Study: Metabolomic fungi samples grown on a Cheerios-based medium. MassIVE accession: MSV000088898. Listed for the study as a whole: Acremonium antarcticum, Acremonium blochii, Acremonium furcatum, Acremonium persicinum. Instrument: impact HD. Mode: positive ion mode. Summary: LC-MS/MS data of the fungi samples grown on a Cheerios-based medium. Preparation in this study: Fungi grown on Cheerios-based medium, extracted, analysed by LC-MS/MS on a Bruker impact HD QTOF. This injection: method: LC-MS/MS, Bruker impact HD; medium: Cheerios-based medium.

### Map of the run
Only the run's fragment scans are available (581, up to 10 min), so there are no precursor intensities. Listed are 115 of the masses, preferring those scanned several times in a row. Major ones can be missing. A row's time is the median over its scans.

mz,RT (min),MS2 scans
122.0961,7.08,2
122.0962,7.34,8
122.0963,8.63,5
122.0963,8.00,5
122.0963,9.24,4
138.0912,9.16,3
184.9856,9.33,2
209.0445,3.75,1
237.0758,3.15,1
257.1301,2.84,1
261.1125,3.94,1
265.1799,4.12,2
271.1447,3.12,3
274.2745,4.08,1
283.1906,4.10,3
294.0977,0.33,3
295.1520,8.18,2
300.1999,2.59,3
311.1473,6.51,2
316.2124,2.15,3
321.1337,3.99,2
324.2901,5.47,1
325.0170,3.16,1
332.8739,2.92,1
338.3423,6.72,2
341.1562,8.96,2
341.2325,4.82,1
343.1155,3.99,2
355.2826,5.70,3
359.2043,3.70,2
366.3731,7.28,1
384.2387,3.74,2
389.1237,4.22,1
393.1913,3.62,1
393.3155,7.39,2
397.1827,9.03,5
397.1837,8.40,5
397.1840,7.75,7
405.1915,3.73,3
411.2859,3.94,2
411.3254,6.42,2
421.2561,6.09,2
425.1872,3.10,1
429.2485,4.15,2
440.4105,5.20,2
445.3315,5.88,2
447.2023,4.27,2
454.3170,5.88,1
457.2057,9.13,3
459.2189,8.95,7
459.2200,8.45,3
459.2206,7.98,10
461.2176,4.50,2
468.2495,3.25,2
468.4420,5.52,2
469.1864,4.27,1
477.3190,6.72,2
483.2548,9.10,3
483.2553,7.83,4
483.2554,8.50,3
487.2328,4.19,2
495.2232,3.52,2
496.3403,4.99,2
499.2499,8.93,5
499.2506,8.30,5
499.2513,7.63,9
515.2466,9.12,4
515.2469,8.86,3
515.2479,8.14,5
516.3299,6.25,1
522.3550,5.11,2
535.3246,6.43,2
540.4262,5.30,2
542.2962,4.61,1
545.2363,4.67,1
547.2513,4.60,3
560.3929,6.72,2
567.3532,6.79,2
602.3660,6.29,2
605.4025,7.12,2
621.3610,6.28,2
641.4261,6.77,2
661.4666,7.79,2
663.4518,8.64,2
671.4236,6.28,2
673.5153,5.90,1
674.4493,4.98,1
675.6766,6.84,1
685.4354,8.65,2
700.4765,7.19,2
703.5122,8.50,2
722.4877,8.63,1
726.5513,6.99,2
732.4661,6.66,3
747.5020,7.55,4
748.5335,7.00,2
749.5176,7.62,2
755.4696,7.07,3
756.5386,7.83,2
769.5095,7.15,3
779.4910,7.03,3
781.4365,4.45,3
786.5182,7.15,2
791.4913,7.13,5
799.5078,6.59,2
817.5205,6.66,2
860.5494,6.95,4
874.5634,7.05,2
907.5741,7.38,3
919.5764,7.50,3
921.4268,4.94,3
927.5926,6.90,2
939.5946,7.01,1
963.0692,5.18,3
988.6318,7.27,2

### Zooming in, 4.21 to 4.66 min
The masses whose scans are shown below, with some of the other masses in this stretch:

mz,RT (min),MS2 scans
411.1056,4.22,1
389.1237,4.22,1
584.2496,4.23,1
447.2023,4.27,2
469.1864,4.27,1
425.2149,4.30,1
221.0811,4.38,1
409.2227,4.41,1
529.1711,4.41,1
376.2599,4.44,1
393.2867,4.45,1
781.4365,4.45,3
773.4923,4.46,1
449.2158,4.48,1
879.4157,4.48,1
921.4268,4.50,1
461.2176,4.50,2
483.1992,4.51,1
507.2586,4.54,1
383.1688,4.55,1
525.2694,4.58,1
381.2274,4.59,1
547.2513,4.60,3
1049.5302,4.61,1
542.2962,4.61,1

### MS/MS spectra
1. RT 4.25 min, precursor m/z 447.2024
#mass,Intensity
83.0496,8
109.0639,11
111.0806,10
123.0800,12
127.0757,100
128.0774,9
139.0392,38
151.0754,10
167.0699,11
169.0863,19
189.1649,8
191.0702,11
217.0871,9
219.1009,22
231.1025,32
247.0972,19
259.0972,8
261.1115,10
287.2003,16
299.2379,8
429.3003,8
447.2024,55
Tentative composition C24H31O8+. Estimated probability 0.84.
Assigned peaks:
  447.2024 C24H31O8+ (precursor)
  287.2003 C19H27O2+
  261.1115 C15H17O4+
  259.0972 C15H15O4+
  247.0972 C14H15O4+
  231.1025 C14H15O3+
  219.1009 C13H15O3+
  191.0702 C11H11O3+
  169.0863 C9H13O3+
  167.0699 C9H11O3+
  151.0754 C9H11O2+
  139.0392 C7H7O3+
  127.0757 C7H11O2+
  123.0800 C8H11O+
  111.0806 C7H11O+
  109.0639 C7H9O+
  83.0496 C5H7O+
Chance of each structure for C24H30O8 [M+H]+:
  epiyangambin, COc1cc(C2OCC3C(c4cc(OC)c(OC)c(OC)c4)OCC23)cc(OC)c1OC: 8%
  COc1cc(=O)oc(C=CC=CC=CC2OC3(C)C(C)OC(C)(C2O)C3OC(C)=O)c1C: 3%
  other: 89%

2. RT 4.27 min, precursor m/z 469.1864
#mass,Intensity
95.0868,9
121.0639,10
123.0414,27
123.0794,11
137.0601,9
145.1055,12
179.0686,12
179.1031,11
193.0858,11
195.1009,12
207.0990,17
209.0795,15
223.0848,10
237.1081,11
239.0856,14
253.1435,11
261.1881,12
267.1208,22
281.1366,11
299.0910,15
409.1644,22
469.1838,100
Neutral losses: C2H4O2 to 409.1644.

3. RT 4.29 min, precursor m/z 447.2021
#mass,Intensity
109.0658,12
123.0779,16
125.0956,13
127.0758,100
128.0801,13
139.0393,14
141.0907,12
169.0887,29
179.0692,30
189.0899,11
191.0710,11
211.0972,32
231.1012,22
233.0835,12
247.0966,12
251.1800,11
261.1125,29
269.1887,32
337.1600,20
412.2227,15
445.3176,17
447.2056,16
Tentative composition C24H31O8+. Estimated probability 0.88.
Assigned peaks:
  447.2056 C24H31O8+ (precursor)
  261.1125 C15H17O4+
  251.1800 C19H23+
  247.0966 C14H15O4+
  231.1012 C14H15O3+
  211.0972 C11H15O4+
  191.0710 C11H11O3+
  141.0907 C8H13O2+
  139.0393 C7H7O3+
  127.0758 C7H11O2+
  125.0956 C8H13O+

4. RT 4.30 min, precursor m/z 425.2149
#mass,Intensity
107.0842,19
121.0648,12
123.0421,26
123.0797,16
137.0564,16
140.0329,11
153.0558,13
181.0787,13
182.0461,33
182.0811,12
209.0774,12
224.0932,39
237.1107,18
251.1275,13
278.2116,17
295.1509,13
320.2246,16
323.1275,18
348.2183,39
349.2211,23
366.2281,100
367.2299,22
Tentative composition C20H34NaO8+. This spectrum alone may not be enough to confirm it.

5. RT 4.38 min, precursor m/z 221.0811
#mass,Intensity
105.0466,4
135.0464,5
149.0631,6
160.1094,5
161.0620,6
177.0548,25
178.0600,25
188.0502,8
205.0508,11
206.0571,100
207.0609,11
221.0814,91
C12H13O4+; most likely C12H12O4 as [M+H]+. No structure assigned. A better scan would help confirm this. Estimated probability 0.92.
Assigned peaks:
  221.0814 C12H13O4+ (precursor)
  206.0571 C11H10O4+•
  177.0548 C10H9O3+ (C2H4O lost)

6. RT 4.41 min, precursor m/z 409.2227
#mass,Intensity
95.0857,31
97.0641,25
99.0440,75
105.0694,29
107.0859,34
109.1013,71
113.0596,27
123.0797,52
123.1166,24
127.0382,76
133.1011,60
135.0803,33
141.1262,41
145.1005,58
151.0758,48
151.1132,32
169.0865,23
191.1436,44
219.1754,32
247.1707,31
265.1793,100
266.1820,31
Tentative composition C22H33O7+. Estimated probability 0.70.
Assigned peaks:
  265.1793 C16H25O3+
  219.1754 C15H23O+
  191.1436 C13H19O+
  169.0865 C9H13O3+
  151.0758 C9H11O2+
  145.1005 C11H13+
  135.0803 C9H11O+
  133.1011 C10H13+
  127.0382 C6H7O3+
  123.1166 C9H15+
  123.0797 C8H11O+
  113.0596 C6H9O2+
  109.1013 C8H13+
  107.0859 C8H11+
  105.0694 C8H9+
  99.0440 C5H7O2+
  97.0641 C6H9O+
  95.0857 C7H11+

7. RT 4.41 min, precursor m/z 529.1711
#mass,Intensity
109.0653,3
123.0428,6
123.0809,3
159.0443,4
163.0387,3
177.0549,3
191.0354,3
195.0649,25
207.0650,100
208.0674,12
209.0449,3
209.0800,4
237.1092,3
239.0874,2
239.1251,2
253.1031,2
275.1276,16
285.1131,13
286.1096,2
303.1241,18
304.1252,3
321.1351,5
[M+H]+ of C27H28O11; best candidate, uncertain: COc1c(C)c2c(c(O)c1CC=C(C)CCC(=O)OC1c3cc(O)cc(O)c3C(=O)OC1(C)O)C(=O)OC2. Estimated probability 0.50.
Assigned peaks:
  285.1131 C17H17O4+
  275.1276 C16H19O4+
  207.0650 C11H11O4+
  195.0649 C10H11O4+
  159.0443 C10H7O2+
Chance of each structure for C27H28O11 [M+H]+:
  COc1c(C)c2c(c(O)c1CC=C(C)CCC(=O)OC1c3cc(O)cc(O)c3C(=O)OC1(C)O)C(=O)OC2: 50%
  COc1c(CC=C(C)CCC(=O)OC2c3cc(O)cc(O)c3C(=O)OC2(C)O)c(O)c(C)c2c1C(=O)OC2 (in silico): 4%
  other: 46%

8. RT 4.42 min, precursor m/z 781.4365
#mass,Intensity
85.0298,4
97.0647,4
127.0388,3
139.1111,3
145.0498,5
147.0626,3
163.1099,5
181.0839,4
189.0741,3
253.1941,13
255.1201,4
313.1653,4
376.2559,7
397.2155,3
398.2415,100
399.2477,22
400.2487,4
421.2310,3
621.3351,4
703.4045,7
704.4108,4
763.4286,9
Tentative composition C41H65O14+. A better scan would help confirm this.

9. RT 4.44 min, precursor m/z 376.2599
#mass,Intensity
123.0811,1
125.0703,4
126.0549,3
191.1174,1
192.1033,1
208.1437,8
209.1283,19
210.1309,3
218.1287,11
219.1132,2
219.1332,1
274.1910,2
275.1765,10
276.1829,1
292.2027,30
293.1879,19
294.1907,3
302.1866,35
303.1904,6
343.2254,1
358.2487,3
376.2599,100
Composition C21H34N3O3+; not identified further. Estimated probability 0.94.
Assigned peaks:
  376.2599 C21H34N3O3+ (precursor)
  358.2487 C21H32N3O2+ (H2O lost)
  302.1866 C17H24N3O2+ (C4H10O lost)
  293.1879 C19H23N3+•
  292.2027 C16H26N3O2+ (C5H8O lost)
  274.1910 C16H24N3O+
  219.1132 C12H15N2O2+
  218.1287 C12H16N3O+
  209.1283 C11H17N2O2+
  208.1437 C11H18N3O+
  126.0549 C6H8NO2+
  125.0703 C6H9N2O+

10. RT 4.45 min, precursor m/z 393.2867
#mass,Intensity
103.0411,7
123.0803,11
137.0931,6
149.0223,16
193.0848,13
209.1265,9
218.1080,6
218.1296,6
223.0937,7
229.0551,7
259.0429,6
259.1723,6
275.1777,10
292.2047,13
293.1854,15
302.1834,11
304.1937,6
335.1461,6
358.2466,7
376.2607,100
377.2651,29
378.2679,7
[M+NH4]+ of C21H33N3O3; best candidate, uncertain: CC(C)(C)C(=O)Nc1cc(NC(=O)C(C)(C)C)cc(NC(=O)C(C)(C)C)c1. Estimated probability 0.63.
Assigned peaks:
  376.2607 C21H34N3O3+ (NH3 lost)
  293.1854 C16H25N2O3+
  218.1296 C12H16N3O+
  193.0848 C9H11N3O2+•
  137.0931 C4H13N2O3+
  123.0803 C8H11O+
Chance of each structure for C21H33N3O3 [M+NH4]+:
  CC(C)(C)C(=O)Nc1cc(NC(=O)C(C)(C)C)cc(NC(=O)C(C)(C)C)c1: 63%
  N-[3,5-bis(2-methylbutanoylamino)phenyl]-2-methylbutanamide, CCC(C)C(=O)Nc1cc(NC(=O)C(C)CC)cc(NC(=O)C(C)CC)c1: 5%
  other: 32%

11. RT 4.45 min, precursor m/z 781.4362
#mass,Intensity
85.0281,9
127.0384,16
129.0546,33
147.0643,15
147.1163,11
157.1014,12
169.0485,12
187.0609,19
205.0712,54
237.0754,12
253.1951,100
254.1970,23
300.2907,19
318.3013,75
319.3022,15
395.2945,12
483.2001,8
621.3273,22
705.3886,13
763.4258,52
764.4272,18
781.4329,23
C41H65O14+; most likely C41H64O14 as [M+H]+. No structure assigned. Estimated probability 0.92.
Assigned peaks:
  781.4329 C41H65O14+ (precursor)
  763.4258 C41H63O13+ (H2O lost)
  621.3273 C33H49O11+
  395.2945 C27H39O2+
  253.1951 C19H25+
  237.0754 C12H13O5+
  205.0712 C8H13O6+
  187.0609 C8H11O5+
  157.1014 C12H13+
  147.1163 C11H15+
  147.0643 C6H11O4+
  129.0546 C6H9O3+
  127.0384 C6H7O3+
  85.0281 C4H5O2+

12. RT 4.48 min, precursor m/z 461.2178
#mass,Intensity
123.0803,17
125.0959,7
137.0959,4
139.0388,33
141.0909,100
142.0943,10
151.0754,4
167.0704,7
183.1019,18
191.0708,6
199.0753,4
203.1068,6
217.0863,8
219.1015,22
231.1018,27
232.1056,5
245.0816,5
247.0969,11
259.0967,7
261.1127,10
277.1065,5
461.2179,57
C25H33O8+; most likely C25H32O8 as [M+H]+. No structure assigned. Estimated probability 0.94.
Assigned peaks:
  461.2179 C25H33O8+ (precursor)
  277.1065 C15H17O5+
  261.1127 C15H17O4+
  259.0967 C15H15O4+
  247.0969 C14H15O4+
  245.0816 C14H13O4+
  231.1018 C14H15O3+
  219.1015 C13H15O3+
  217.0863 C13H13O3+
  203.1068 C13H15O2+
  199.0753 C13H11O2+
  191.0708 C11H11O3+
  183.1019 C10H15O3+
  167.0704 C9H11O3+
  141.0909 C8H13O2+
  139.0388 C7H7O3+
  137.0959 C9H13O+
  125.0959 C8H13O+
  123.0803 C8H11O+
Chance of each structure for C25H32O8 [M+H]+:
  aurovertin b, CCC1OC2(C)C(O)C(C=CC=CC=Cc3oc(=O)cc(OC)c3C)OC1(C)C2OC(C)=O: 43%
  CCC1OC2OC3C(O)C(C=CC=CC=Cc4oc(=O)cc(OC)c4C)OC3C2(C)C1(C)O: 11%
  other: 46%

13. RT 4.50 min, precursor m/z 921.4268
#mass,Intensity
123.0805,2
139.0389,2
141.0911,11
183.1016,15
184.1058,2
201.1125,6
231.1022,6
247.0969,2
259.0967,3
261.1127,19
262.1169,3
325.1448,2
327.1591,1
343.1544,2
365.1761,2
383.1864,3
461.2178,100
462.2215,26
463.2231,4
Elutes with scan 12, and the two masses fit one molecule, C25H32O8, as [M+H]+ there and [2M+H]+ here. That would make the ion C50H65O16+.
Assigned peaks:
  461.2178 C25H33O8+
  261.1127 C15H17O4+
  231.1022 C14H15O3+
  201.1125 C10H17O4+
  183.1016 C10H15O3+
  141.0911 C8H13O2+

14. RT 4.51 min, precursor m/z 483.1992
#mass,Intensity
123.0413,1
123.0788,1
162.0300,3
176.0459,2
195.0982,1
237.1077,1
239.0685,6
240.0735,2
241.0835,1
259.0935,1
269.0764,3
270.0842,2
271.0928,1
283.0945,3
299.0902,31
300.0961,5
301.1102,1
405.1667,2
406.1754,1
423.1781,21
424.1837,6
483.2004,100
Comes out with scan 12, and the two masses fit one molecule, C25H32O8, as [M+H]+ there and [M+Na]+ here. That would make the ion C25H32NaO8+.

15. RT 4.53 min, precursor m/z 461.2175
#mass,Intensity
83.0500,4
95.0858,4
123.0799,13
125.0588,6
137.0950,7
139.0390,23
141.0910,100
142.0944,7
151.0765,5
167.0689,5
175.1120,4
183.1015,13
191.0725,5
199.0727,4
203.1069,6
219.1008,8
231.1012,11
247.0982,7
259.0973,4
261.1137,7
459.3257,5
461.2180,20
C25H33O8+; most likely C25H32O8 as [M+H]+. No structure assigned. Estimated probability 0.93.
Assigned peaks:
  461.2180 C25H33O8+ (precursor)
  259.0973 C15H15O4+
  231.1012 C14H15O3+
  219.1008 C13H15O3+
  203.1069 C13H15O2+
  183.1015 C10H15O3+
  141.0910 C8H13O2+
  139.0390 C7H7O3+
  125.0588 C7H9O2+
  123.0799 C8H11O+
  95.0858 C7H11+
  83.0500 C5H7O+
Chance of each structure for C25H32O8 [M+H]+:
  aurovertin b, CCC1OC2(C)C(O)C(C=CC=CC=Cc3oc(=O)cc(OC)c3C)OC1(C)C2OC(C)=O: 43%
  CCC1OC2OC3C(O)C(C=CC=CC=Cc4oc(=O)cc(OC)c4C)OC3C2(C)C1(C)O: 11%
  other: 46%

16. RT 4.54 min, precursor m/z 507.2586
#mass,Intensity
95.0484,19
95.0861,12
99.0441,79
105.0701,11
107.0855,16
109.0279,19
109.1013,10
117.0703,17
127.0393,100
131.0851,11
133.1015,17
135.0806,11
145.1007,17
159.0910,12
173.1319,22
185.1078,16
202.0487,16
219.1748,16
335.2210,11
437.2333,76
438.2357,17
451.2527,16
Tentative composition C27H39O9+. Estimated probability 0.63.
Assigned peaks:
  335.2210 C20H31O4+
  219.1748 C15H23O+
  173.1319 C13H17+
  145.1007 C11H13+
  135.0806 C9H11O+
  133.1015 C10H13+
  131.0851 C10H11+
  127.0393 C6H7O3+
  117.0703 C9H9+
  109.1013 C8H13+
  109.0279 C6H5O2+
  107.0855 C8H11+
  105.0701 C8H9+
  99.0441 C5H7O2+
  95.0861 C7H11+
  95.0484 C6H7O+

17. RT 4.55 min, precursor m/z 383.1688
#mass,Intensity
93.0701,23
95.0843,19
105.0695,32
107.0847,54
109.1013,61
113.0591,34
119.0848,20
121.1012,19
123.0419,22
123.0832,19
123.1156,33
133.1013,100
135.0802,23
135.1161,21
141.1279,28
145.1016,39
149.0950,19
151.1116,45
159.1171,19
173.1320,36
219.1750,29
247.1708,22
Tentative composition C17H28NaO8+. This spectrum alone may not be enough to confirm it. Estimated probability 0.61.
Assigned peaks:
  219.1750 C15H23O+
  173.1320 C13H17+
  159.1171 C12H15+
  151.1116 C10H15O+
  145.1016 C11H13+
  141.1279 C9H17O+
  135.1161 C10H15+
  135.0802 C9H11O+
  133.1013 C10H13+
  121.1012 C9H13+
  119.0848 C9H11+
  113.0591 C6H9O2+
  109.1013 C8H13+
  107.0847 C8H11+
  105.0695 C8H9+
  93.0701 C7H9+

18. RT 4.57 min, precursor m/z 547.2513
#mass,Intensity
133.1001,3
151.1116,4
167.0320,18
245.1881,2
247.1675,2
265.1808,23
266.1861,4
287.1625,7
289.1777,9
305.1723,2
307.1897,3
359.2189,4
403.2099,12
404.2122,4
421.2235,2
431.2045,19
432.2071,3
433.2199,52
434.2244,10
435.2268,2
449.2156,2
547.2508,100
C27H40NaO10+; most likely C27H40O10 as [M+Na]+. No structure assigned. Estimated probability 0.96.
Assigned peaks:
  449.2156 C22H34NaO8+ (C5H6O2 lost)
  433.2199 C22H34NaO7+
  431.2045 C22H32NaO7+
  421.2235 C23H33O7+
  403.2099 C21H32NaO6+
  359.2189 C20H32NaO4+
  307.1897 C18H27O4+
  305.1723 C16H26NaO4+
  289.1777 C16H26NaO3+
  287.1625 C16H24NaO3+
  265.1808 C16H25O3+
  247.1675 C14H24NaO2+
  245.1881 C15H26NaO+
  167.0320 C6H8NaO4+
  151.1116 C10H15O+

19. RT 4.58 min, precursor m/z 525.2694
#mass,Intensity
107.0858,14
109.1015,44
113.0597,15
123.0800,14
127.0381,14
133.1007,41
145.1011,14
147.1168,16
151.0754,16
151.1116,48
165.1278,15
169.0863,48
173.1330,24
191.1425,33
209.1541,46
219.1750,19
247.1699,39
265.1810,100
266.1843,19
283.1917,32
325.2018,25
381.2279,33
Appears at about the same time as scan 18, and together they fit one molecule, C27H40O10, as [M+Na]+ there and [M+H]+ here. That would make the ion C27H41O10+.
Assigned peaks:
  381.2279 C21H33O6+
  325.2018 C18H29O5+
  247.1699 C16H23O2+
  219.1750 C15H23O+
  209.1541 C13H21O2+
  191.1425 C13H19O+
  173.1330 C13H17+
  169.0863 C9H13O3+
  165.1278 C11H17O+
  151.1116 C10H15O+
  151.0754 C9H11O2+
  147.1168 C11H15+
  145.1011 C11H13+
  133.1007 C10H13+
  127.0381 C6H7O3+
  123.0800 C8H11O+
  113.0597 C6H9O2+
  109.1015 C8H13+
  107.0858 C8H11+

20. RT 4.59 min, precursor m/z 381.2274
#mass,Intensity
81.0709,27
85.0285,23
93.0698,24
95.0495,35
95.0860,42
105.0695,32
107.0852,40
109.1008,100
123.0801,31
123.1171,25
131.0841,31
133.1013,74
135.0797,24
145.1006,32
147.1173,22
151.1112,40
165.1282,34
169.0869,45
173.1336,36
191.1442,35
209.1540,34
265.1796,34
Composition C21H33O6+; not identified further. Estimated probability 0.99.
Assigned peaks:
  265.1796 C16H25O3+
  209.1540 C13H21O2+
  169.0869 C9H13O3+
  165.1282 C11H17O+
  151.1112 C10H15O+
  147.1173 C11H15+
  145.1006 C11H13+
  135.0797 C9H11O+
  133.1013 C10H13+
  123.1171 C9H15+
  123.0801 C8H11O+
  109.1008 C8H13+
  107.0852 C8H11+
  105.0695 C8H9+
  95.0860 C7H11+
  95.0495 C6H7O+
  93.0698 C7H9+
  85.0285 C4H5O2+
  81.0709 C6H9+

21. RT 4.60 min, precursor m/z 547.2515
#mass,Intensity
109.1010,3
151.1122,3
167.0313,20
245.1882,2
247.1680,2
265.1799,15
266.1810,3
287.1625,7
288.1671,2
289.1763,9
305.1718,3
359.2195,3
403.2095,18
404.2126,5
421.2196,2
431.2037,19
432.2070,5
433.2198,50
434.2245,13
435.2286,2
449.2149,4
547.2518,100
C27H40NaO10+; most likely C27H40O10 as [M+Na]+. No structure assigned. Estimated probability 0.96.
Assigned peaks:
  547.2518 C27H40NaO10+ (precursor)
  449.2149 C22H34NaO8+ (C5H6O2 lost)
  433.2198 C22H34NaO7+
  431.2037 C22H32NaO7+
  421.2196 C21H34NaO7+
  403.2095 C21H32NaO6+
  359.2195 C20H32NaO4+
  305.1718 C16H26NaO4+
  287.1625 C16H24NaO3+
  265.1799 C16H25O3+
  245.1882 C15H26NaO+
  167.0313 C6H8NaO4+
  151.1122 C10H15O+
  109.1010 C8H13+

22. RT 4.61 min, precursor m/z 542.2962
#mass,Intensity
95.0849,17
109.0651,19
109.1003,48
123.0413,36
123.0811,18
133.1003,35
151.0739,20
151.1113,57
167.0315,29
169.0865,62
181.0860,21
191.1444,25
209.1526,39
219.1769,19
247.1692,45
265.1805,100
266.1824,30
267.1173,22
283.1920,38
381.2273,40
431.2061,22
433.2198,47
Elutes with scan 18, and the two masses fit one molecule, C27H40O10, as [M+Na]+ there and [M+NH4]+ here. That would make the ion C27H44NO10+.
Assigned peaks:
  431.2061 C24H31O7+
  381.2273 C21H33O6+
  267.1173 C21H15+
  265.1805 C16H25O3+
  247.1692 C16H23O2+
  181.0860 C10H13O3+
  169.0865 C9H13O3+
  151.1113 C10H15O+
  133.1003 C10H13+
  123.0811 C8H11O+
  109.1003 C8H13+
  109.0651 C7H9O+
  95.0849 C7H11+

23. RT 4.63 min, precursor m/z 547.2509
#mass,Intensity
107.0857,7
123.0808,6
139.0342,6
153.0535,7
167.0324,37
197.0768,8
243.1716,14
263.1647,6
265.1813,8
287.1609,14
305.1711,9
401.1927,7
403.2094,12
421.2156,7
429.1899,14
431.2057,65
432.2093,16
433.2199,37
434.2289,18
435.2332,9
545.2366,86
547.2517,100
C27H40NaO10+; most likely C27H40O10 as [M+Na]+. No structure assigned. A better scan would help confirm this. Estimated probability 0.85.
Assigned peaks:
  547.2517 C27H40NaO10+ (precursor)
  433.2199 C22H34NaO7+
  431.2057 C24H31O7+
  429.1899 C24H29O7+
  403.2094 C21H32NaO6+
  401.1927 C21H30NaO6+
  287.1609 C16H24NaO3+
  263.1647 C16H23O3+
  243.1716 C15H24NaO+
  167.0324 C6H8NaO4+
  123.0808 C8H11O+
  107.0857 C8H11+

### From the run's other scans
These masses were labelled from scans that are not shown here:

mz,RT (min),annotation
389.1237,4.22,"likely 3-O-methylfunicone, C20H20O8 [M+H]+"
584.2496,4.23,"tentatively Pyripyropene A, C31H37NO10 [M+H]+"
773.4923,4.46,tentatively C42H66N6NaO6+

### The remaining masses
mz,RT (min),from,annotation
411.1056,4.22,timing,probably [M+Na]+ of the molecule that gives 389.1237 (likely 3-O-methylfunicone)
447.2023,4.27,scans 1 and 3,tentatively C24H31O8+
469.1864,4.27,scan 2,no label
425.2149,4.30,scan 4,tentatively C20H34NaO8+
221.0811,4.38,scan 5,probably C12H12O4 [M+H]+
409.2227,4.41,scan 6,tentatively C22H33O7+
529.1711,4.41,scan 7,"tentatively COc1c(C)c2c(c(O)c1CC=C(C)CCC(=O)OC1c3cc(O)cc(O)c3C(=O)OC1(C)O)C(=O)OC2, C27H28O11 [M+H]+"
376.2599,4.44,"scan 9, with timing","probably [M+H]+ of the molecule that gives 393.2867 (C21H33N3O3), usually a lab contaminant"
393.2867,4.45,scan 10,"tentatively CC(C)(C)C(=O)Nc1cc(NC(=O)C(C)(C)C)cc(NC(=O)C(C)(C)C)c1, C21H33N3O3 [M+NH4]+, usually a lab contaminant"
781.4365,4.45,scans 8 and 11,probably C41H64O14 [M+H]+
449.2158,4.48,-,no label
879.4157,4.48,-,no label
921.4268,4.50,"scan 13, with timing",probably [2M+H]+ of the molecule that gives 461.2176 (C25H32O8)
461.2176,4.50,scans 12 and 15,probably C25H32O8 [M+H]+
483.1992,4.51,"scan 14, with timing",probably [M+Na]+ of the molecule that gives 461.2176 (C25H32O8)
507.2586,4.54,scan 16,tentatively C27H39O9+
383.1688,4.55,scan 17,tentatively C17H28NaO8+
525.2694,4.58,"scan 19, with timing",probably [M+H]+ of the molecule that gives 547.2513 (C27H40O10)
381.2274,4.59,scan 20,C21H33O6+
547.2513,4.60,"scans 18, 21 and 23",probably C27H40O10 [M+Na]+
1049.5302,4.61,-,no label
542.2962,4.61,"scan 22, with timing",probably [M+NH4]+ of the molecule that gives 547.2513 (C27H40O10)

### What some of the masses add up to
- At 4.22 min, 2 masses probably come from one molecule, likely 3-O-methylfunicone (C20H20O8): 389.1237 [M+H]+ and 411.1056 [M+Na]+.
- At 4.45 min, 2 masses probably come from one molecule, tentatively CC(C)(C)C(=O)Nc1cc(NC(=O)C(C)(C)C)cc(NC(=O)C(C)(C)C)c1 (C21H33N3O3), usually a lab contaminant: 393.2867 [M+NH4]+ and 376.2599 [M+H]+.
- At 4.50 min, 3 masses probably come from one molecule, C25H32O8: 461.2176 [M+H]+, 483.1992 [M+Na]+ and 921.4268 [2M+H]+.
- At 4.60 min, 3 masses probably come from one molecule, C27H40O10: 547.2513 [M+Na]+, 525.2694 [M+H]+ and 542.2962 [M+NH4]+.